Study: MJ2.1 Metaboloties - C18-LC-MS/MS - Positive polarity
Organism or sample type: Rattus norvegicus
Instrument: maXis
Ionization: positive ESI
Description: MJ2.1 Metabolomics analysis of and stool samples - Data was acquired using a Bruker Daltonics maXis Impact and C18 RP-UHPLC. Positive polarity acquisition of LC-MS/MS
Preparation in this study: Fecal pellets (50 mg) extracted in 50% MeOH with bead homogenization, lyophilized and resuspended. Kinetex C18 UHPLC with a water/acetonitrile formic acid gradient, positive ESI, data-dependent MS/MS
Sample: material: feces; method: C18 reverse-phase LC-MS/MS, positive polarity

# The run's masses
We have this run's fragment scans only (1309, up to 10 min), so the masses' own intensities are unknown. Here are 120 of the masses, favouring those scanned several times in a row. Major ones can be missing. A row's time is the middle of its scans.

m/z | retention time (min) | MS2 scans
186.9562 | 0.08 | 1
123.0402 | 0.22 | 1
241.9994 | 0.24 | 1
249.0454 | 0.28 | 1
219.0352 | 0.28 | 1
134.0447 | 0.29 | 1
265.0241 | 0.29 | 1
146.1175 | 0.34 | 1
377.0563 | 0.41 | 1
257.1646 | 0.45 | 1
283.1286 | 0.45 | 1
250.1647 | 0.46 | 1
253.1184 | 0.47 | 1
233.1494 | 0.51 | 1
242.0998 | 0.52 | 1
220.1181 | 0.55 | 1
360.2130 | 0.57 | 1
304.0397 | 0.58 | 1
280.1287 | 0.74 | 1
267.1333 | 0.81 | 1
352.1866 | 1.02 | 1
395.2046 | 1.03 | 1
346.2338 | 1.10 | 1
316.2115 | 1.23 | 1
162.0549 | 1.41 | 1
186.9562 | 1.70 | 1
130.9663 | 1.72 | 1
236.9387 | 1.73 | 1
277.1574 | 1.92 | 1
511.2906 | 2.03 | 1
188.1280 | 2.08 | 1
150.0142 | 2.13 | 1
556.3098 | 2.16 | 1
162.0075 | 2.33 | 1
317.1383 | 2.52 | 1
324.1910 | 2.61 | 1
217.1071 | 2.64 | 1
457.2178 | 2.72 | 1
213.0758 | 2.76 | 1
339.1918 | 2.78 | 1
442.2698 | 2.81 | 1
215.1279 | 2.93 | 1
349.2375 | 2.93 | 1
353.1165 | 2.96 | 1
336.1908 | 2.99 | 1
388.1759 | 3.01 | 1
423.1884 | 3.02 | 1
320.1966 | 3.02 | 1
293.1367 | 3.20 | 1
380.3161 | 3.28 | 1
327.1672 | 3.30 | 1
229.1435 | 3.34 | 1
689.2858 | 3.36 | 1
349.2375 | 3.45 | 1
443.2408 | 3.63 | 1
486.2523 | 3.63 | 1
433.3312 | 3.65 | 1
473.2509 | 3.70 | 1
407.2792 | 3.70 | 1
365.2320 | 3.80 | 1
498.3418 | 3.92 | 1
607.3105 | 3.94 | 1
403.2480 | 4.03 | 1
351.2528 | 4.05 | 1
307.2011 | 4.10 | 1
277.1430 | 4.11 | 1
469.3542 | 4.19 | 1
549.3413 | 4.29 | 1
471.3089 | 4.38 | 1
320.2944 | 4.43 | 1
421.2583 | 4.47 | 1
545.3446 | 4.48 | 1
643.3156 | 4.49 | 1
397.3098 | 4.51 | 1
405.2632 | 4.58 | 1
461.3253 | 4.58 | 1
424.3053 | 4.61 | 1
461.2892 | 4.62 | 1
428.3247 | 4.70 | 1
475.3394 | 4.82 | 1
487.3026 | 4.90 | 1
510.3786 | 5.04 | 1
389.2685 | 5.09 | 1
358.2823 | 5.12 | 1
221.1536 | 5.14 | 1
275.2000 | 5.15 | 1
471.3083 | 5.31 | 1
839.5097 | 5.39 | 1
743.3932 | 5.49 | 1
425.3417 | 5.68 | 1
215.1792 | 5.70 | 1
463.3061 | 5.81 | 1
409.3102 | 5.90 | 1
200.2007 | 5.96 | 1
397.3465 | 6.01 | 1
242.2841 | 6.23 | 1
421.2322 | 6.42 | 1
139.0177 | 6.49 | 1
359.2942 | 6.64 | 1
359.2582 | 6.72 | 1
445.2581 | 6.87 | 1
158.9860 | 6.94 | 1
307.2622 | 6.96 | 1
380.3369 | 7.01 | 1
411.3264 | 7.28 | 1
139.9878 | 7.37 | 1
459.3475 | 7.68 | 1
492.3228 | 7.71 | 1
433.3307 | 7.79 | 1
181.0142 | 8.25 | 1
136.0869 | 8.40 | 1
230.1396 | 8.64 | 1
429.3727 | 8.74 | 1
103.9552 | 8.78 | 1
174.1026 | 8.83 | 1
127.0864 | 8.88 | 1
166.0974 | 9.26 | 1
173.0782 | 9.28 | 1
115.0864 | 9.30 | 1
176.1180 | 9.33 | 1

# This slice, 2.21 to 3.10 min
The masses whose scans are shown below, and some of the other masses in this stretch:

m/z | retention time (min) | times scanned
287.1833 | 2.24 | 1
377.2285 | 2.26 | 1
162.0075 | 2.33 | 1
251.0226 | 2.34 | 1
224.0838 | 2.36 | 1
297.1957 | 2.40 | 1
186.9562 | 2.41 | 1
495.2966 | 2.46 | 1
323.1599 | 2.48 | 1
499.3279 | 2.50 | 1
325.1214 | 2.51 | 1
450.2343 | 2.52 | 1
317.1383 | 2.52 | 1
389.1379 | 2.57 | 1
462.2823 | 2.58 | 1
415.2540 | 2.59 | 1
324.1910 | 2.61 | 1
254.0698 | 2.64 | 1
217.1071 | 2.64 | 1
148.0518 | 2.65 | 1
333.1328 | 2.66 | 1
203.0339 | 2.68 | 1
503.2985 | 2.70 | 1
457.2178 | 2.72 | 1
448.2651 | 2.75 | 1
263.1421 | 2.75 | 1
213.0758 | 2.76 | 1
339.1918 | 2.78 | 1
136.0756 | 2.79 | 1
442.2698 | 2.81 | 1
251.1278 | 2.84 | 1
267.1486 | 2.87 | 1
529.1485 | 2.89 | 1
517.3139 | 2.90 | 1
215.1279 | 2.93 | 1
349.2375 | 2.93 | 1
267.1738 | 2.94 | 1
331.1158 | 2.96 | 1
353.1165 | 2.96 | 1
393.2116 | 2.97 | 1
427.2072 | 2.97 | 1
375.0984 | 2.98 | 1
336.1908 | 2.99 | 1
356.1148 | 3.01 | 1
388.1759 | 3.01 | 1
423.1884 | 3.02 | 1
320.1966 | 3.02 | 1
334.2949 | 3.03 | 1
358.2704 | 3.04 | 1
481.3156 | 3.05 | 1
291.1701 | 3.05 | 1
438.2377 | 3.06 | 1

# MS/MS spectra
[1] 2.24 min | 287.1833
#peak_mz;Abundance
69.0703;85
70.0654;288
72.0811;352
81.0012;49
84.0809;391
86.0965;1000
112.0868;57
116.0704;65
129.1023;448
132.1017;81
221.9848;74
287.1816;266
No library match. No confident formula. By mass alone: 129.1023 C6H13N2O+, 112.0868 C5H10N3+, 86.0965 C5H12N+, 84.0809 C5H10N+, 72.0811 C4H10N+, 70.0654 C4H8N+, 69.0703 C5H9+.

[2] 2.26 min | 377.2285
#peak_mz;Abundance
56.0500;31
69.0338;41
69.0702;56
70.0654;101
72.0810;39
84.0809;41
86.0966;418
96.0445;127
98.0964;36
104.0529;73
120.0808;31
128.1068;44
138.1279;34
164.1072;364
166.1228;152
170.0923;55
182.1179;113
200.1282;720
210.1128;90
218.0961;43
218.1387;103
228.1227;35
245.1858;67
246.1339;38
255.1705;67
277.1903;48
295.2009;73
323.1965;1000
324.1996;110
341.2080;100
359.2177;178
Likely formula C17H32N2O7 ([M+H]+, ion C17H33N2O7+). Likely class: Carboxylic acids and derivatives.
Fragment ions: 69.0338 C4H5O+; 69.0702 C5H9+; 70.0654 C4H8N+; 84.0809 C5H10N+; 86.0966 C5H12N+; 96.0445 C5H6NO+; 128.1068 C7H14NO+; 164.1072 C10H14NO+; 166.1228 C10H16NO+; 182.1179 C10H16NO2+; 200.1282 C10H18NO3+; 218.1387 C10H20NO4+; 245.1858 C12H25N2O3+; 255.1705 C13H23N2O3+; 277.1903 C16H25N2O2+; 295.2009 C16H27N2O3+; 323.1965 C17H27N2O4+ loss of 3 H2O; 341.2080 C17H29N2O5+ loss of 2 H2O; 359.2177 C17H31N2O6+ loss of H2O

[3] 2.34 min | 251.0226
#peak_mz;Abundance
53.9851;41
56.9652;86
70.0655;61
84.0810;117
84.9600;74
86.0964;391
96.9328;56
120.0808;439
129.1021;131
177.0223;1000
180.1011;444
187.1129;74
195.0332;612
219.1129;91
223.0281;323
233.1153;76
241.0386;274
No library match. No confident formula. Precursor loses CO to 223.0281, C2H2O3 to 177.0223.

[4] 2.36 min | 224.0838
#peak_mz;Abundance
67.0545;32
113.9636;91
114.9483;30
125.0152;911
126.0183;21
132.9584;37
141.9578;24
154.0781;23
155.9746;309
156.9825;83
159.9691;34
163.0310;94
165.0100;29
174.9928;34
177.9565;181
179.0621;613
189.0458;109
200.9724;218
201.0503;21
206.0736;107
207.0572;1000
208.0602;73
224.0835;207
C12H14ClNO, seen as [M+H]+; assigned to Norketamine, NC1(c2ccccc2Cl)CCCCC1=O. Likely class: Benzene and substituted derivatives.
Candidates for C12H14ClNO [M+H]+, with the chance of each: Norketamine, NC1(c2ccccc2Cl)CCCCC1=O: 0.95; none of these: 0.05
Fragment ions: 125.0152 C7H6Cl+ chlorobenzyl; 163.0310 C10H8Cl+ loss of C2H7NO; 179.0621 C11H12Cl+ loss of CH3NO; 189.0458 C12H10Cl+ loss of H2O + NH3; 206.0736 C12H13ClN+ loss of H2O; 207.0572 C12H12ClO+ loss of NH3; 224.0835 precursor

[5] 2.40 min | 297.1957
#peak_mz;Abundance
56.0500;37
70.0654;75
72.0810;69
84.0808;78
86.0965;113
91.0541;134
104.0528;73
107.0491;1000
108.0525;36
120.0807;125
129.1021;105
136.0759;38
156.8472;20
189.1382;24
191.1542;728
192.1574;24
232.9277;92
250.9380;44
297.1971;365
Likely formula C19H24N2O ([M+H]+, ion C19H25N2O+).
Fragment ions: 70.0654 C4H8N+; 72.0810 C4H10N+; 84.0808 C5H10N+; 86.0965 C5H12N+; 91.0541 C7H7+; 107.0491 C7H7O+; 120.0807 C8H10N+; 129.1021 C6H13N2O+; 191.1542 C12H19N2+; 297.1971 precursor

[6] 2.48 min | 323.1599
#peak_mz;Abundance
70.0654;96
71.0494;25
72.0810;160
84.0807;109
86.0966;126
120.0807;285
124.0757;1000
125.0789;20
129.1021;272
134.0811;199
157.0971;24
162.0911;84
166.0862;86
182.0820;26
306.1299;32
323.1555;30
Formula only (level 4): C16H22N2O5, [M+H]+.
Fragment ions: 70.0654 C4H8N+; 72.0810 C4H10N+; 84.0807 C5H10N+; 86.0966 C5H12N+; 120.0807 C8H10N+; 124.0757 C7H10NO+; 129.1021 C6H13N2O+; 134.0811 C5H12NO3+; 162.0911 C10H12NO+; 166.0862 C9H12NO2+

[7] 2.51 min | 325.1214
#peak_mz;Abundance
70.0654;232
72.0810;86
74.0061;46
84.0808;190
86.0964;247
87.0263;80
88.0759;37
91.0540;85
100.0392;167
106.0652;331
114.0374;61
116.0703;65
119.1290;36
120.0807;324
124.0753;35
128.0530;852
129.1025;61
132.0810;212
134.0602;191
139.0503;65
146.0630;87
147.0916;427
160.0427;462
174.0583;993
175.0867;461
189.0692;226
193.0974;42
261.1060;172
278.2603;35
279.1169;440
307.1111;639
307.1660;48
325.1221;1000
The ion is C15H21N2O4S+.
Fragment ions: 70.0654 C4H8N+; 72.0810 C4H10N+; 74.0061 C2H4NS+; 84.0808 C5H10N+; 86.0964 C5H12N+; 87.0263 C4H7S+; 91.0540 C7H7+; 100.0392 C4H6NO2+; 106.0652 C7H8N+; 114.0374 C5H8NS+; 116.0703 C5H10NO2+; 120.0807 C8H10N+; 128.0530 C6H10NS+; 129.1025 C6H13N2O+; 132.0810 C9H10N+; 134.0602 C8H8NO+; 139.0503 C6H7N2O2+; 146.0630 C6H12NOS+; 147.0916 C9H11N2+; 160.0427 C6H10NO2S+; 174.0583 C7H12NO2S+; 175.0867 C10H11N2O+; 189.0692 C7H13N2O2S+; 193.0974 C10H13N2O2+; 261.1060 C14H17N2OS+ loss of CH2O2 + H2O; 279.1169 C14H19N2O2S+ loss of CH2O2; 307.1111 C15H19N2O3S+ loss of H2O; 325.1221 precursor

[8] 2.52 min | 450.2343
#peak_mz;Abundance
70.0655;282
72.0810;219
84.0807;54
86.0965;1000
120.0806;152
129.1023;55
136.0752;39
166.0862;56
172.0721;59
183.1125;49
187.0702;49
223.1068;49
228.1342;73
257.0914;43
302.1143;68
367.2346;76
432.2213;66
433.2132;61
Likely formula C21H31N5O6 ([M+H]+, ion C21H32N5O6+).
Fragment ions: 70.0655 C4H8N+; 72.0810 C4H10N+; 84.0807 C5H10N+; 86.0965 C5H12N+; 120.0806 C8H10N+; 129.1023 C6H13N2O+; 166.0862 C9H12NO2+; 172.0721 C6H10N3O3+; 183.1125 C9H15N2O2+; 228.1342 C10H18N3O3+; 257.0914 C14H13N2O3+; 302.1143 C15H16N3O4+; 367.2346 C18H31N4O4+ loss of C3HNO2

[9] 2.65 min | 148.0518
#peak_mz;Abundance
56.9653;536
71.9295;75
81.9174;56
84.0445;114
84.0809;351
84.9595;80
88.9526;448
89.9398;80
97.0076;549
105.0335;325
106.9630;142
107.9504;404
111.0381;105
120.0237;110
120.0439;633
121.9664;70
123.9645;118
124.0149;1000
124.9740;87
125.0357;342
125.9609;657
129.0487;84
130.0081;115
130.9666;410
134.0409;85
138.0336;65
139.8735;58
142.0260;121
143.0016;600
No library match. No confident formula. By mass alone: 84.0809 C5H10N+, 84.0445 C4H6NO+.

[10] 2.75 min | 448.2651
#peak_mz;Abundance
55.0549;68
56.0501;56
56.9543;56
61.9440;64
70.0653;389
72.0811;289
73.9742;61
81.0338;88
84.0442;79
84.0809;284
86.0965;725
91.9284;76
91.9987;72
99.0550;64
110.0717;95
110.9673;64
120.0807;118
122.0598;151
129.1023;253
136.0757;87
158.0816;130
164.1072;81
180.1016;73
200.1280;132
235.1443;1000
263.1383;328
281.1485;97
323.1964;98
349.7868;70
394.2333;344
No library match. Tentative formulas, best first: C20H38N3O8+ 0.20. Precursor loses 3 H2O to 394.2333. By mass alone: 164.1072 C10H14NO+, 158.0816 C7H12NO3+, 136.0757 C8H10NO+, 129.1023 C6H13N2O+, 122.0598 C7H8NO+, 120.0807 C8H10N+, 99.0550 C4H7N2O+, 86.0965 C5H12N+, 84.0809 C5H10N+, 84.0442 C4H6NO+, 81.0338 C5H5O+, 72.0811 C4H10N+, 70.0653 C4H8N+, 56.0501 C3H6N+, 55.0549 C4H7+.

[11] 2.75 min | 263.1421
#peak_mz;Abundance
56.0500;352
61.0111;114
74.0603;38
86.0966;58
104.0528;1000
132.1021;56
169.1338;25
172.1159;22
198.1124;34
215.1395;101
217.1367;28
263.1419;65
The ion is C11H23N2O3S+.
Fragment ions: 56.0500 C3H6N+; 61.0111 C2H5S+; 86.0966 C5H12N+; 104.0528 C4H10NS+; 132.1021 C6H14NO2+; 215.1395 C10H19N2O3+ loss of CH4S; 263.1419 precursor

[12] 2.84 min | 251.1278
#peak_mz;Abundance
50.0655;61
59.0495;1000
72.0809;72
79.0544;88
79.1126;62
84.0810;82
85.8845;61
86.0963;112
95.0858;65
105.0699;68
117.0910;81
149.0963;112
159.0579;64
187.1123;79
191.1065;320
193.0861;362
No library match. No confident formula. Precursor loses C2H4O2 to 191.1065. By mass alone: 149.0963 C10H13O+, 117.0910 C6H13O2+, 105.0699 C8H9+, 95.0858 C7H11+, 86.0963 C5H12N+, 84.0810 C5H10N+, 79.0544 C6H7+, 72.0809 C4H10N+, 59.0495 C3H7O+.

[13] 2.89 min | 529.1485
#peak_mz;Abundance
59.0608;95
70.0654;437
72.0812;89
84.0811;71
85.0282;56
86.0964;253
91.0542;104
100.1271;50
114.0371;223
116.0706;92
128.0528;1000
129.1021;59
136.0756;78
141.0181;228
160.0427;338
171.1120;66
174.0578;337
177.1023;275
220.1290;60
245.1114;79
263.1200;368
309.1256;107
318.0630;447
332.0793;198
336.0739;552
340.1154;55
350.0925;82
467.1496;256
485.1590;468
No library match. Tentative formulas, best first: C22H29N2O11S+ 0.18. Precursor loses CO2 to 485.1590. By mass alone: 136.0756 C8H10NO+, 129.1021 C6H13N2O+, 116.0706 C5H10NO2+, 91.0542 C7H7+, 86.0964 C5H12N+, 85.0282 C4H5O2+, 84.0811 C5H10N+, 72.0812 C4H10N+, 70.0654 C4H8N+, 59.0608 C2H7N2+.

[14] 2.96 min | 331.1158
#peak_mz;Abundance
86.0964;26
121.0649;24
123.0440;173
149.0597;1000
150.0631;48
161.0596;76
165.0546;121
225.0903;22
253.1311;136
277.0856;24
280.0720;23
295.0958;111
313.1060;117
Likely formula C18H18O6 ([M+H]+, ion C18H19O6+).
Candidates for C18H18O6 [M+H]+, with the chance of each: 3,4-bis[(3,4-dihydroxyphenyl)methyl]oxolan-2-one, O=C1OCC(Cc2ccc(O)c(O)c2)C1Cc1ccc(O)c(O)c1: 0.13; O=C1OCC(Cc2cc(O)cc(O)c2)C1Cc1cc(O)cc(O)c1 (in silico): 0.06; none of these: 0.81
Fragment ions: 123.0440 C7H7O2+; 149.0597 C9H9O2+; 161.0596 C10H9O2+; 165.0546 C9H9O3+; 295.0958 C18H15O4+ loss of 2 H2O; 313.1060 C18H17O5+ loss of H2O

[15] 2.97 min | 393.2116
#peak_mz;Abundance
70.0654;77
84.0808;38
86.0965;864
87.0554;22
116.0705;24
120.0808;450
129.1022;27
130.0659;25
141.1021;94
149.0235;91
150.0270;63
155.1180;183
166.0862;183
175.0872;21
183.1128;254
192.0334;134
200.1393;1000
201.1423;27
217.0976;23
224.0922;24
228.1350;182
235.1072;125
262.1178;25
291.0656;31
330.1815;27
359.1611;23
Likely formula C19H28N4O5 ([M+H]+, ion C19H29N4O5+).
Fragment ions: 70.0654 C4H8N+; 86.0965 C5H12N+; 120.0808 C8H10N+; 141.1021 C7H13N2O+; 149.0235 C8H5O3+; 155.1180 C8H15N2O+; 166.0862 C9H12NO2+; 183.1128 C9H15N2O2+; 200.1393 C9H18N3O2+; 228.1350 C10H18N3O3+; 235.1072 C12H15N2O3+

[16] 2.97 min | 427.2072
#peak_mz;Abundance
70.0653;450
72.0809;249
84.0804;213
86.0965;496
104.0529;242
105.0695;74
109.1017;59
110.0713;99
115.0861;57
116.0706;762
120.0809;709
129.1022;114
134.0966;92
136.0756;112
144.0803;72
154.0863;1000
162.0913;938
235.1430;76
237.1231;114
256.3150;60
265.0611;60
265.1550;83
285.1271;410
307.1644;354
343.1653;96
Tentative composition C20H31N2O8+.
Fragment ions: 70.0653 C4H8N+; 72.0809 C4H10N+; 84.0804 C5H10N+; 86.0965 C5H12N+; 105.0695 C8H9+; 109.1017 C8H13+; 115.0861 C5H11N2O+; 116.0706 C5H10NO2+; 120.0809 C8H10N+; 129.1022 C6H13N2O+; 134.0966 C9H12N+; 136.0756 C8H10NO+; 144.0803 C10H10N+; 154.0863 C8H12NO2+; 162.0913 C10H12NO+; 237.1231 C12H17N2O3+; 265.1550 C14H21N2O3+; 307.1644 C16H23N2O4+; 343.1653 C19H23N2O4+

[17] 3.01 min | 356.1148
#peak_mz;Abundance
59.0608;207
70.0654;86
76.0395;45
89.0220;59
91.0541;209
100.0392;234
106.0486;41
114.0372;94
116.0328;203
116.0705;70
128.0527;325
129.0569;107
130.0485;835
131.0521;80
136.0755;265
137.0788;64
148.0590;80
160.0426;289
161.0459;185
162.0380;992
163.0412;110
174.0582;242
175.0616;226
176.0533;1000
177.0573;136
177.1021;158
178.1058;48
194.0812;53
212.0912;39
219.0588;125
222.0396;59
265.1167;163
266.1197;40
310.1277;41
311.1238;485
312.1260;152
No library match. No confident formula. By mass alone: 136.0755 C8H10NO+, 116.0705 C5H10NO2+, 100.0392 C4H6NO2+, 91.0541 C7H7+, 70.0654 C4H8N+, 59.0608 C2H7N2+.

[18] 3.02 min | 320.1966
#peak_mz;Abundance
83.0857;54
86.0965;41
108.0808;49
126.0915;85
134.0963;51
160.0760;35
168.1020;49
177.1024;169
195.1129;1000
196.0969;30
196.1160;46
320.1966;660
Formula C17H25N3O3 ([M+H]+), rings plus double bonds: 7. No structure assigned.
Fragment ions: 83.0857 C6H11+; 86.0965 C5H12N+; 108.0808 C7H10N+; 126.0915 C7H12NO+; 134.0963 C9H12N+; 168.1020 C9H14NO2+; 177.1024 C10H13N2O+; 195.1129 C10H15N2O2+; 320.1966 precursor

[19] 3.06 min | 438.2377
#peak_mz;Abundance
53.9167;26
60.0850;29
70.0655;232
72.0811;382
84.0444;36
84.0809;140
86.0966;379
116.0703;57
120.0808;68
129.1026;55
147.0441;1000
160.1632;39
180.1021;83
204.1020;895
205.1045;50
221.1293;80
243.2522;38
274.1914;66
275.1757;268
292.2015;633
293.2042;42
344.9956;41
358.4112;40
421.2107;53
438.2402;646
Tentative: Dicoumaroyl Spermidine (C25H31N3O4, [M+H]+), O=C(C=Cc1ccc(O)cc1)NCCCCNCCCNC(=O)C=Cc1ccc(O)cc1, or a close isomer.
Fragment ions: 72.0811 C4H10N+; 147.0441 C9H7O2+; 204.1020 C12H14NO2+; 221.1293 C12H17N2O2+; 274.1914 C16H24N3O+; 275.1757 C16H23N2O2+; 292.2015 C16H26N3O2+; 421.2107 C25H29N2O4+ loss of NH3; 438.2402 precursor

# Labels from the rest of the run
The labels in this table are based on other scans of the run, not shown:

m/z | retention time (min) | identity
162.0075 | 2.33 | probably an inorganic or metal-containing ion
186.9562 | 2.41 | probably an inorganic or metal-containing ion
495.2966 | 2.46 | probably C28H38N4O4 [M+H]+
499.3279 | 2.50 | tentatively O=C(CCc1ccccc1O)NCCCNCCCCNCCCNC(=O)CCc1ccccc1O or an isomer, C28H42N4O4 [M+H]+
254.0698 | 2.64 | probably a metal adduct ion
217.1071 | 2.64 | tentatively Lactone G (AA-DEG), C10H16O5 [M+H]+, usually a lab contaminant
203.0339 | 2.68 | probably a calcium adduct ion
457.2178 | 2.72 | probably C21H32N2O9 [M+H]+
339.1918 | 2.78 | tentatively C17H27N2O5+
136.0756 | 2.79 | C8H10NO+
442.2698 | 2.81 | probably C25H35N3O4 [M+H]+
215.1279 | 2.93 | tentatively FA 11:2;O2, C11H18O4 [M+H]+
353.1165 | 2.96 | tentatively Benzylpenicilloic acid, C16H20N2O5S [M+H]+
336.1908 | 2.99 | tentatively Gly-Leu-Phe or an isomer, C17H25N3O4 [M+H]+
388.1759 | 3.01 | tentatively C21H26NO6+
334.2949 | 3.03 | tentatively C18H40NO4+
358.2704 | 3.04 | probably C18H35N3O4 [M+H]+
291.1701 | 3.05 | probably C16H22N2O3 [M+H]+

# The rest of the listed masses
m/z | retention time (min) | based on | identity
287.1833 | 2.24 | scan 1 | unlabelled
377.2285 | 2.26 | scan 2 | probably C17H32N2O7 [M+H]+
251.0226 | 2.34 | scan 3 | unlabelled
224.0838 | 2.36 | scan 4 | Norketamine, C12H14ClNO [M+H]+
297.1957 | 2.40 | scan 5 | probably C19H24N2O [M+H]+
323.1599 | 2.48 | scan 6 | probably C16H22N2O5 [M+H]+
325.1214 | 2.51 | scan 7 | C15H21N2O4S+
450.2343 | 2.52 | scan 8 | probably C21H31N5O6 [M+H]+
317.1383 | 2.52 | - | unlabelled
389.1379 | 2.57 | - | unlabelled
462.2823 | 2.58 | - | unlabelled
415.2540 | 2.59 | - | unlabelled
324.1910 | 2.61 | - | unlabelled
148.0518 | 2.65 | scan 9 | unlabelled
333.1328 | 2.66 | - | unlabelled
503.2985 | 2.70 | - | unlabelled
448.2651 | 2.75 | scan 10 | unlabelled
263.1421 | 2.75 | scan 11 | C11H23N2O3S+
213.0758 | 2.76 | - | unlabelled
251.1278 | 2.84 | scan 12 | unlabelled
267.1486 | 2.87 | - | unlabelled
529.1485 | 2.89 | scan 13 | unlabelled
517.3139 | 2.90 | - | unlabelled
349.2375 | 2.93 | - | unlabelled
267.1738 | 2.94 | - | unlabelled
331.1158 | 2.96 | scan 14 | probably C18H18O6 [M+H]+
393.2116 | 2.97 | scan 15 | probably C19H28N4O5 [M+H]+
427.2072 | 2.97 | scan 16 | tentatively C20H31N2O8+
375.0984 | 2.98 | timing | probably [M+Na]+ of the molecule that gives 353.1165 (tentatively Benzylpenicilloic acid)
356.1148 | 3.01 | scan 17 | unlabelled
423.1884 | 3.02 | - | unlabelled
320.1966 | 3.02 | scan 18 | probably C17H25N3O3 [M+H]+
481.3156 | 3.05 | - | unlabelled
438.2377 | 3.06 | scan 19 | tentatively Dicoumaroyl Spermidine or an isomer, C25H31N3O4 [M+H]+

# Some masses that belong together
- At 2.96 min, 2 masses probably come from one molecule, tentatively Benzylpenicilloic acid (C16H20N2O5S): 353.1165 [M+H]+ and 375.0984 [M+Na]+.